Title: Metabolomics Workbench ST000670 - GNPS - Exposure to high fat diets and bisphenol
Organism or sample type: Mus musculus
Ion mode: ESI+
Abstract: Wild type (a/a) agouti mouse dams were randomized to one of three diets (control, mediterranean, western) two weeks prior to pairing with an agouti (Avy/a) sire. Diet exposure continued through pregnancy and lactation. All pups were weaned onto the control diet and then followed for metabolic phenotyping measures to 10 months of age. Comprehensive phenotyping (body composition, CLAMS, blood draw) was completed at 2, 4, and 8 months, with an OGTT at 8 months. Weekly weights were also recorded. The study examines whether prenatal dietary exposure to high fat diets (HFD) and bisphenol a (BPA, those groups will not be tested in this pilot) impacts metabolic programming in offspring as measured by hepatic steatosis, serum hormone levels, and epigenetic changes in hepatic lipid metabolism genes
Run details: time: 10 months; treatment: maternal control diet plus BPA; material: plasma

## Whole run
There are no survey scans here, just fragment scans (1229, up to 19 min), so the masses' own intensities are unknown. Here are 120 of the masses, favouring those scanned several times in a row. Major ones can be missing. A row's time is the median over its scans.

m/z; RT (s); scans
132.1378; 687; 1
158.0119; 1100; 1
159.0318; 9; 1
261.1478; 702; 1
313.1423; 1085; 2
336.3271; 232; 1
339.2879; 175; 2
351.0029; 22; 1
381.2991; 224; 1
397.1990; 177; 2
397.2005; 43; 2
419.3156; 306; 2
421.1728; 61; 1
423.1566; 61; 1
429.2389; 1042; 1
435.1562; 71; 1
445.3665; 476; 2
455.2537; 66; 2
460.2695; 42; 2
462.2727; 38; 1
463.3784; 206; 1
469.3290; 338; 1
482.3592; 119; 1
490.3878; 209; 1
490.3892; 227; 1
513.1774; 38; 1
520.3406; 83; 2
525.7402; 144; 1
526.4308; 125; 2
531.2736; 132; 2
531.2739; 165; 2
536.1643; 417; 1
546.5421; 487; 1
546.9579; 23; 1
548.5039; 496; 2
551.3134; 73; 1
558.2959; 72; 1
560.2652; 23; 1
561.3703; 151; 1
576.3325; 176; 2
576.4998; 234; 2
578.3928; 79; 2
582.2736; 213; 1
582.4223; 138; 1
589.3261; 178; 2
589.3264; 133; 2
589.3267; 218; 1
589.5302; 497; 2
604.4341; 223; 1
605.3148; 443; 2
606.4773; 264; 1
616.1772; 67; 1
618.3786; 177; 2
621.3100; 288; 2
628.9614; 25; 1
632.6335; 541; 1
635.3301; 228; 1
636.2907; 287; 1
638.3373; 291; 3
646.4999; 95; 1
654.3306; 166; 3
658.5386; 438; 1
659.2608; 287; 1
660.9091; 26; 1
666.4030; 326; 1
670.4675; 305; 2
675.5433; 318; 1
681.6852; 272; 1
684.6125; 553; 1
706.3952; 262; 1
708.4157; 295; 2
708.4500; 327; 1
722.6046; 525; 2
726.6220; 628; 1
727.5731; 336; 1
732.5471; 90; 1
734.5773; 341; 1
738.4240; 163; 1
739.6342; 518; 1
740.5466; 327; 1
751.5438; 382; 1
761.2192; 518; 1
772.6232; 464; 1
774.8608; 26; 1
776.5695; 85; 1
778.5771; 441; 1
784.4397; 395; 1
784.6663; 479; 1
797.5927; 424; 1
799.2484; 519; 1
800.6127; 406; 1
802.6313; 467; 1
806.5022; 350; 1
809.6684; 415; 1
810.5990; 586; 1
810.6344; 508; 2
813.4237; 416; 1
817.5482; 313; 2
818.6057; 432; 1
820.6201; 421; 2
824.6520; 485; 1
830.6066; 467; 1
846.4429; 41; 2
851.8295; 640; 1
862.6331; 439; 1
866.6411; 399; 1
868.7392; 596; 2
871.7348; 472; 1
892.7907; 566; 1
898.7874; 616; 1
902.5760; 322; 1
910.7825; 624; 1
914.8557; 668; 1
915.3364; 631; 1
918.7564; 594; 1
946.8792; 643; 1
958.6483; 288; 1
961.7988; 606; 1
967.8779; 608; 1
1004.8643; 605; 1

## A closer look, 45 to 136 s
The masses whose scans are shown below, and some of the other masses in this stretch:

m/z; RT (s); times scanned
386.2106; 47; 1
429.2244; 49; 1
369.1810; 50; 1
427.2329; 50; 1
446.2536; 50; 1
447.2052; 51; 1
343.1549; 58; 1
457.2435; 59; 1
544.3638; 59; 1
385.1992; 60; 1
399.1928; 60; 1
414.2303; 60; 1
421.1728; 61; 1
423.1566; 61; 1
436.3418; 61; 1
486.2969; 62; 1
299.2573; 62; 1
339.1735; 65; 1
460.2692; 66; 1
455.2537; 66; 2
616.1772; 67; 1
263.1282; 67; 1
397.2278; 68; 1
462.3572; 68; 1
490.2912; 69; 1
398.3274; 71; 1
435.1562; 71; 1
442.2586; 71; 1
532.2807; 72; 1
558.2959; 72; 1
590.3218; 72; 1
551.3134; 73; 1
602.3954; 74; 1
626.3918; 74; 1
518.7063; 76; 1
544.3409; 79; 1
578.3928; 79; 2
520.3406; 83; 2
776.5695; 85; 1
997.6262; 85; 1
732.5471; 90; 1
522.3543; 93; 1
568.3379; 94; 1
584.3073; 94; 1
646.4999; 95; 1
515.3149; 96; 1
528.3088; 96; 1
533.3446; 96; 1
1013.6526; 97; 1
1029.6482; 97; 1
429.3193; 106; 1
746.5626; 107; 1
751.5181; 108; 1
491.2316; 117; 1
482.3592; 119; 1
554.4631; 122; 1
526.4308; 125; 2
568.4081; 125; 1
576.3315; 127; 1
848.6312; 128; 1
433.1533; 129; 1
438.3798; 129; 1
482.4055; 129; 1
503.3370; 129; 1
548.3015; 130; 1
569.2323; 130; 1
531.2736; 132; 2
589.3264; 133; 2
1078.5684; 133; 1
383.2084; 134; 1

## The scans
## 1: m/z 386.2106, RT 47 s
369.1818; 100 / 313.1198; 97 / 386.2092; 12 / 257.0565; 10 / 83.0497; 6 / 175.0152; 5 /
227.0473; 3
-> Tentative composition C19H33NO5P+.
Fragment ions:
  83.0497 C5H7O+
  175.0152 C6H8O4P+
  257.0565 C11H14O5P+
  313.1198 C15H22O5P+ (C4H11N lost)
  369.1818 C19H30O5P+ (NH3 lost)
  386.2092 precursor

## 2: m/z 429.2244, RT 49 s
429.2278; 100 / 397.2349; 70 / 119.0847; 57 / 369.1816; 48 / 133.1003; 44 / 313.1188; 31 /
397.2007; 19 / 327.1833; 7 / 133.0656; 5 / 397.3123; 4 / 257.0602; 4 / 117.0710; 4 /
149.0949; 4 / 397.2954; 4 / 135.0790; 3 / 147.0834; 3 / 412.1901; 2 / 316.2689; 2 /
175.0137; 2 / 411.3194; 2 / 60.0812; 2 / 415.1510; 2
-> By mass alone: 133.1003 C10H13+, 119.0847 C9H11+. Formula: undetermined. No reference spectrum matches.

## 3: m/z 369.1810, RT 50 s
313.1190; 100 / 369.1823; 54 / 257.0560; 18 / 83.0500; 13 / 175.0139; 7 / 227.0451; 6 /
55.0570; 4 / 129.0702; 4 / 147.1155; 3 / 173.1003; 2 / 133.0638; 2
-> Tentative composition C21H25N2O4+.
Fragment ions:
  83.0500 C5H7O+
  227.0451 C12H7N2O3+
  257.0560 C13H9N2O4+
  313.1190 C17H17N2O4+ (C4H8 lost)
  369.1823 precursor

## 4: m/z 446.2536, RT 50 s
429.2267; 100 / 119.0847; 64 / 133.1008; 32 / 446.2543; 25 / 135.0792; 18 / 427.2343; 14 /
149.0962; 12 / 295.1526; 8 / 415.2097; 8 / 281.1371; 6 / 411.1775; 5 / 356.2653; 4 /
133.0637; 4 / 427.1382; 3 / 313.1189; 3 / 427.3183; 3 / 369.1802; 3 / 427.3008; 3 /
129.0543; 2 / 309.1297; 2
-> Precursor loses NH3 to 429.2267. By mass alone: 133.1008 C10H13+, 119.0847 C9H11+. Formula: undetermined. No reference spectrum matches.

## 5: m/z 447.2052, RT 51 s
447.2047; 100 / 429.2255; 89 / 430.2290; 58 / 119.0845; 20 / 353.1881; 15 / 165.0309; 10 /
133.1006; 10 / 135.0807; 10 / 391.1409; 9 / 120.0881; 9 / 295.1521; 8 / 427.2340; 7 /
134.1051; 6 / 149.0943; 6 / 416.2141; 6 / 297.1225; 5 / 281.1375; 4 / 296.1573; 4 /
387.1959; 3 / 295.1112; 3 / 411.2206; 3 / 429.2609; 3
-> Precursor loses C4H8 to 391.1409. By mass alone: 135.0807 C9H11O+, 133.1006 C10H13+. Formula: undetermined. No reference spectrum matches.

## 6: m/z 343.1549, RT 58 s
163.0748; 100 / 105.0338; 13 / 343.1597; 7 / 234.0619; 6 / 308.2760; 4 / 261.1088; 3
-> Tentative composition C20H23O5+. Class: Benzene and substituted derivatives. This scan alone may not settle the call.
Fragment ions:
  105.0338 C7H5O+
  163.0748 C10H11O2+
Chance of each structure for C20H22O5 [M+H]+:
  17% Di(propylene glycol) dibenzoate, CC(COCC(C)OC(=O)c1ccccc1)OC(=O)c1ccccc1
  5% 3-(3-benzoyloxypropoxy)propyl benzoate, O=C(OCCCOCCCOC(=O)c1ccccc1)c1ccccc1
  5% 2-(2-benzoyloxypropoxy)propyl benzoate, CC(COC(=O)c1ccccc1)OCC(C)OC(=O)c1ccccc1
  3% 2-(1-benzoyloxypropan-2-yloxy)propyl benzoate, CC(COC(=O)c1ccccc1)OC(C)COC(=O)c1ccccc1
  70% something else

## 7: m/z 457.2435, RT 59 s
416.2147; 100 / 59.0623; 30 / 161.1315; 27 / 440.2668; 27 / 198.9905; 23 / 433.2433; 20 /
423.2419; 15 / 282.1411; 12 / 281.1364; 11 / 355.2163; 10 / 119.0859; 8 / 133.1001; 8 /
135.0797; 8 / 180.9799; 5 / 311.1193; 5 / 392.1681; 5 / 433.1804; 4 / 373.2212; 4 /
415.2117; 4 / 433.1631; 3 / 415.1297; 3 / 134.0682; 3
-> By mass alone: 161.1315 C12H17+, 119.0859 C9H11+. Formula: undetermined. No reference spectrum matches.

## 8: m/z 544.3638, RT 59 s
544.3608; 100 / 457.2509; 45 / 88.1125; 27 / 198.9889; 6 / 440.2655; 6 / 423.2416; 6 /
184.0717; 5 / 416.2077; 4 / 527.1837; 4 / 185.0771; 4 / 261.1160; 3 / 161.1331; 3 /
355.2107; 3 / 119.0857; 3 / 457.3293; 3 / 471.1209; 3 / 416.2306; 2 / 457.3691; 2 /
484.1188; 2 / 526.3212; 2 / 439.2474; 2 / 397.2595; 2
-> By mass alone: 161.1331 C12H17+, 119.0857 C9H11+, 88.1125 C5H14N+. Formula: undetermined. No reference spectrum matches.

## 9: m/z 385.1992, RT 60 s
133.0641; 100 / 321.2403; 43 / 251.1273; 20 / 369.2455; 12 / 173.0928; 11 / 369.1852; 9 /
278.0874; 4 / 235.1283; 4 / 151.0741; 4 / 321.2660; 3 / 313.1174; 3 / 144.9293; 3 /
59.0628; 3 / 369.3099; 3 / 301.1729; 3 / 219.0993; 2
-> Tentative composition C23H29O5+. This scan alone may not settle the call.
Fragment ions:
  133.0641 C9H9O+
  251.1273 C14H19O4+

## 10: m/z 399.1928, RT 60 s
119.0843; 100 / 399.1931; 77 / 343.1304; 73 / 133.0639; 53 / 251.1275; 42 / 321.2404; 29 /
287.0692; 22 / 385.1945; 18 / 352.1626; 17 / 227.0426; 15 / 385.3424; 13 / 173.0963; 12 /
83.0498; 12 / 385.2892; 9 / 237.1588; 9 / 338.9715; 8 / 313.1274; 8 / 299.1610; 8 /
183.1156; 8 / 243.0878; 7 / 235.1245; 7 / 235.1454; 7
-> Precursor loses C4H8 to 343.1304. By mass alone: 83.0498 C5H7O+. Formula: undetermined. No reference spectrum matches.

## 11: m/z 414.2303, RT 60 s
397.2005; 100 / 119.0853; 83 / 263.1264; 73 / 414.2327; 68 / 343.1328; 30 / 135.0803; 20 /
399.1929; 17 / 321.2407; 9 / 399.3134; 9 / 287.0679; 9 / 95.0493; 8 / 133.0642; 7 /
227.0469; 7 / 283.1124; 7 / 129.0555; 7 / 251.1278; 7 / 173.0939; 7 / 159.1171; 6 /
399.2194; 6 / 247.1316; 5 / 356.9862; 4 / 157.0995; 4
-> By mass alone: 159.1171 C12H15+, 129.0555 C6H9O3+, 119.0853 C9H11+, 95.0493 C6H7O+. Tentative formulas, best first: C24H32NO5+ 0.17. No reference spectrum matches.

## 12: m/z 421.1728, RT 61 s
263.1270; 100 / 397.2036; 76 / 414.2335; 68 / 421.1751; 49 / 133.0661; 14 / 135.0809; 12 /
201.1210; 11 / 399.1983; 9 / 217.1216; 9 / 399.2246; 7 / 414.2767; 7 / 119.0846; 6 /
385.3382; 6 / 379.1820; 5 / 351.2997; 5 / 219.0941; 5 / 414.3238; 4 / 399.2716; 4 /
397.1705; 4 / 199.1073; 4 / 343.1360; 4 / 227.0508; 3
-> By mass alone: 135.0809 C9H11O+, 119.0846 C9H11+. Formula: undetermined. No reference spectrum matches.

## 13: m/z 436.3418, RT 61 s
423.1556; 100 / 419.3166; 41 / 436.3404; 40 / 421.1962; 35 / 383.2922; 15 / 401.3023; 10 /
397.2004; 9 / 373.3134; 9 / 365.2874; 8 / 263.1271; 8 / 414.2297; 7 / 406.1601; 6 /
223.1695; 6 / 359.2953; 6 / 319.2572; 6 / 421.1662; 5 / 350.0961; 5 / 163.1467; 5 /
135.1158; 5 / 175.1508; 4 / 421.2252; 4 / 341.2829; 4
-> Tentative composition C26H46NO4+. Much of the strong signal is not assigned to this ion.

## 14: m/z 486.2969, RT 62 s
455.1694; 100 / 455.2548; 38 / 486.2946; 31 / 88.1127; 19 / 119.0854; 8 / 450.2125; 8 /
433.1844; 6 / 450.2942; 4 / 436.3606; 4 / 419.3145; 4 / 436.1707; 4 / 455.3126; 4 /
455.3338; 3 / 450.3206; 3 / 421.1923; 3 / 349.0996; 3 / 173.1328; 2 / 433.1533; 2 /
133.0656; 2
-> Precursor loses CH5N to 455.2548. By mass alone: 119.0854 C9H11+, 88.1127 C5H14N+. Formula: undetermined. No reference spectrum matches.

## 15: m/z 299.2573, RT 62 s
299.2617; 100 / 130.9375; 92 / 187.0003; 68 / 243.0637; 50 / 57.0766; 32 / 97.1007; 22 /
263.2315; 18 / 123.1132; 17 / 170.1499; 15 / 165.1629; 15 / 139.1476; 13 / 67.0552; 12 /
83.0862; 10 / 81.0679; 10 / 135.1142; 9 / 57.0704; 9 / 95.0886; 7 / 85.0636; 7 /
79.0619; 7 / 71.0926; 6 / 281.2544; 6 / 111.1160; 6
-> By mass alone: 165.1629 C12H21+, 139.1476 C10H19+, 111.1160 C8H15+, 97.1007 C7H13+, 83.0862 C6H11+, 57.0704 C4H9+. Formula: undetermined. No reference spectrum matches.

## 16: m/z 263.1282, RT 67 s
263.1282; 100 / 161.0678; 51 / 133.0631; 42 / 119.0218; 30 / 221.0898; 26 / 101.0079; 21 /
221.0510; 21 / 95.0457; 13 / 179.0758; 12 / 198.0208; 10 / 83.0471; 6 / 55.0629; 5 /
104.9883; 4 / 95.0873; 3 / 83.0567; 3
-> Tentative composition C15H19O4+. This spectrum alone may not be enough to confirm it. Much of the strong signal is not assigned to this ion.

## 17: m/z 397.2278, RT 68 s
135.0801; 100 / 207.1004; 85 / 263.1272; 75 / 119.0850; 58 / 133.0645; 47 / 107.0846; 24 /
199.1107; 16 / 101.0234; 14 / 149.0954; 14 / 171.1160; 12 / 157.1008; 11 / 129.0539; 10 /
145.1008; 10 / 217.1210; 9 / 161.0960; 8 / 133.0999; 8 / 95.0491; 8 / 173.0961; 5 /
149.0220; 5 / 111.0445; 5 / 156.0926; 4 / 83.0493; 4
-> By mass alone: 171.1160 C13H15+, 157.1008 C12H13+, 145.1008 C11H13+, 119.0850 C9H11+, 107.0846 C8H11+, 101.0234 C4H5O3+. Formula: undetermined. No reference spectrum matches.

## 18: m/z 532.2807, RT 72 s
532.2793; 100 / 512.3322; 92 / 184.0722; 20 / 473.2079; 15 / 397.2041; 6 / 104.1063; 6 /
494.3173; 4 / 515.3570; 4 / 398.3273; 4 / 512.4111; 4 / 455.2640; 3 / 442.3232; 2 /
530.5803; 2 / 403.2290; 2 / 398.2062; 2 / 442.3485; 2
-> Precursor loses C3H9N to 473.2079. By mass alone: 104.1063 C5H14NO+. Formula: undetermined. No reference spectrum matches.

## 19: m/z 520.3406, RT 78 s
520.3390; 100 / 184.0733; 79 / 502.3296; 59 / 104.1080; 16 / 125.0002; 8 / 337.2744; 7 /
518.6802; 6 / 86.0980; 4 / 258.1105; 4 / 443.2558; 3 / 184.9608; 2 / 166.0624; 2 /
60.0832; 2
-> LPC 18:2, C26H50NO7P, [M+H]+; lysophosphatidylcholine by its class-specific fragments.
Fragment ions:
  125.0002 C2H6O4P+
  184.0733 C5H15NO4P+
  258.1105 C8H21NO6P+
  337.2744 C21H37O3+
  502.3296 C26H49NO6P+ (H2O lost)
  520.3390 precursor

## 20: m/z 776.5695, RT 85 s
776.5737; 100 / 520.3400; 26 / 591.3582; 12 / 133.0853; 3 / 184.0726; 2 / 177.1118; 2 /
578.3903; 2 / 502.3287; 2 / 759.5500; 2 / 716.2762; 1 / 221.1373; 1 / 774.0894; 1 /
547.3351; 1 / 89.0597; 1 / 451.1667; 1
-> Tentative composition C38H82NO14+. This scan alone may not settle the call.

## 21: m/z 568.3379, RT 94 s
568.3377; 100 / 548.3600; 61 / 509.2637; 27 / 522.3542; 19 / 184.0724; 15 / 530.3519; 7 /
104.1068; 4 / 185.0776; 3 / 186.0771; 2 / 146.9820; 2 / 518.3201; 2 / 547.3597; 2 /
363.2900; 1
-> Ion formula C28H52NNaO7P+; adduct and structure open. This scan alone may not settle the call.

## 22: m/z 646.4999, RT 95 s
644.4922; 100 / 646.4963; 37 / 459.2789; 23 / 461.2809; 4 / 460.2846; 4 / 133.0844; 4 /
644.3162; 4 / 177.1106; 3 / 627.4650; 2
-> Tentative composition C32H70NO11+. The selected precursor is its M+2 isotope peak.

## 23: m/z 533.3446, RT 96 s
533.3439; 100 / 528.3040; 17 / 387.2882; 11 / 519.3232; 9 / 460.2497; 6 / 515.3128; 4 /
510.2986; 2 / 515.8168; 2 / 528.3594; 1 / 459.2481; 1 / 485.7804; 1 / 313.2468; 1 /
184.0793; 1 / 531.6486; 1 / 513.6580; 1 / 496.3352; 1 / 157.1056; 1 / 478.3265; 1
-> Tentative composition C26H54KO8+. This ion alone may not settle the call.

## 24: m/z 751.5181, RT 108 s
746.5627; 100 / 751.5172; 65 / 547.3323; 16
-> Tentative composition C37H76NaO13+. This ion alone may not settle the call. Much of the strong signal is not assigned to this ion.

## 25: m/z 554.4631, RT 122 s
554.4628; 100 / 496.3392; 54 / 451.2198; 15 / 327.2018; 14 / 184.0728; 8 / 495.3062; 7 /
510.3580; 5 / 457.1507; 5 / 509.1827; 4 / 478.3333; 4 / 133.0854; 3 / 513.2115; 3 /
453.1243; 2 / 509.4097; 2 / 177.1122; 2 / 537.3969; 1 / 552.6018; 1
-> Tentative composition C29H64NO8+.

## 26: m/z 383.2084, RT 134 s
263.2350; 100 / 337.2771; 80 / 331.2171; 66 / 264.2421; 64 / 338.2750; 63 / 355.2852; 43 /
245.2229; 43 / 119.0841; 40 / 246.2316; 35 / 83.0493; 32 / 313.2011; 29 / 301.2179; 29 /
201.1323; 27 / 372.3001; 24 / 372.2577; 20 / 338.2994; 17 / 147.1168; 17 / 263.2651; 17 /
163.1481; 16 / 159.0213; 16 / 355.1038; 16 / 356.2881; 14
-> By mass alone: 163.1481 C12H19+, 147.1168 C11H15+. Formula: undetermined. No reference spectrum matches.

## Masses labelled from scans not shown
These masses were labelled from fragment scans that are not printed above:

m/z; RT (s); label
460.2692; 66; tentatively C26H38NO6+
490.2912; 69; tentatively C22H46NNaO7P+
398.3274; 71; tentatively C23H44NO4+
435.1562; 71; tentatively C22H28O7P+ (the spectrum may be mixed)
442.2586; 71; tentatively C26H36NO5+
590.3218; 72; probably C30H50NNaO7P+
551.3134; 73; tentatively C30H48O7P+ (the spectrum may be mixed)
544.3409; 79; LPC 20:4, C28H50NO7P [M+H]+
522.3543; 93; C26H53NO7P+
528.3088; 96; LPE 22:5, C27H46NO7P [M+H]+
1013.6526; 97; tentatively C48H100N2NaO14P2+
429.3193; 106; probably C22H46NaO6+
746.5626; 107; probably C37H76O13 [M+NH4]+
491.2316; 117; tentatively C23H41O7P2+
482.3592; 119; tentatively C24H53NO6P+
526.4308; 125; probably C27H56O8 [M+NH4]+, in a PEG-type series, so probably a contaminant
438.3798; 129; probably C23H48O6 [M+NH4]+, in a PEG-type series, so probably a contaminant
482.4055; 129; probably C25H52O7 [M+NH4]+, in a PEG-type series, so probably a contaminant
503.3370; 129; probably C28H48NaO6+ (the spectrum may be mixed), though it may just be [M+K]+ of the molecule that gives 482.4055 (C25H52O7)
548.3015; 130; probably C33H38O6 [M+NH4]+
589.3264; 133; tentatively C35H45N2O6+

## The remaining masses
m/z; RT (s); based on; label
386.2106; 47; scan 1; tentatively C19H33NO5P+
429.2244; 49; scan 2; unlabelled
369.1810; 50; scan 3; tentatively C21H25N2O4+
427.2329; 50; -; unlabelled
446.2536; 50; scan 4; unlabelled
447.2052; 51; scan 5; unlabelled
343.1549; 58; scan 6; tentatively C20H23O5+
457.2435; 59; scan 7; unlabelled
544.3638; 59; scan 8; unlabelled
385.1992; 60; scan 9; tentatively C23H29O5+
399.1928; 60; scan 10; unlabelled
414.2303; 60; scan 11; unlabelled
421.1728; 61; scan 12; unlabelled
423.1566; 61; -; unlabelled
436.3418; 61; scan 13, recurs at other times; tentatively C26H46NO4+ (the spectrum may be mixed) (perhaps background, or a peak's tail)
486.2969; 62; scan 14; unlabelled
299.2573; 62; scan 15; unlabelled
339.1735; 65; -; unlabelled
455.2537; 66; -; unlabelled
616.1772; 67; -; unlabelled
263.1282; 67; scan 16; tentatively C15H19O4+ (the spectrum may be mixed)
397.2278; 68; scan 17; unlabelled
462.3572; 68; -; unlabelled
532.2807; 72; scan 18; unlabelled
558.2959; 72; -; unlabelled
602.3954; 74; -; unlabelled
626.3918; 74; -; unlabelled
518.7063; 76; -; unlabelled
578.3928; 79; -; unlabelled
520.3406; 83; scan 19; LPC 18:2, C26H50NO7P [M+H]+
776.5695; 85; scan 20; tentatively C38H82NO14+
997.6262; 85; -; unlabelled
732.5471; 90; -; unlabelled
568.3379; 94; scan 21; probably C28H52NNaO7P+
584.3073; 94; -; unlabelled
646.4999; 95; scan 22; perhaps an isotope peak of C32H70NO11+
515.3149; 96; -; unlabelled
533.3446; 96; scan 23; tentatively C26H54KO8+
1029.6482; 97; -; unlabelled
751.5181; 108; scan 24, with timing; probably [M+Na]+ of the molecule that gives 746.5626 (C37H76O13)
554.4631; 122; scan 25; tentatively C29H64NO8+
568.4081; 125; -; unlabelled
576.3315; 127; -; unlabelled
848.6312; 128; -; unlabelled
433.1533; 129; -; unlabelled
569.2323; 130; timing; probably [M+K]+ of the molecule that gives 548.3015 (C33H38O6)
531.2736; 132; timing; probably [M+H]+ of the molecule that gives 548.3015 (C33H38O6)
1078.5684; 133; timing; probably [2M+NH4]+ of the molecule that gives 548.3015 (C33H38O6)
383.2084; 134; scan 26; unlabelled

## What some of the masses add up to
- At 107 s, 2 masses probably come from one molecule, C37H76O13: 746.5626 [M+NH4]+ and 751.5181 [M+Na]+.
- At 130 s, 4 masses probably come from one molecule, C33H38O6: 548.3015 [M+NH4]+, 531.2736 [M+H]+, 569.2323 [M+K]+ and 1078.5684 [2M+NH4]+.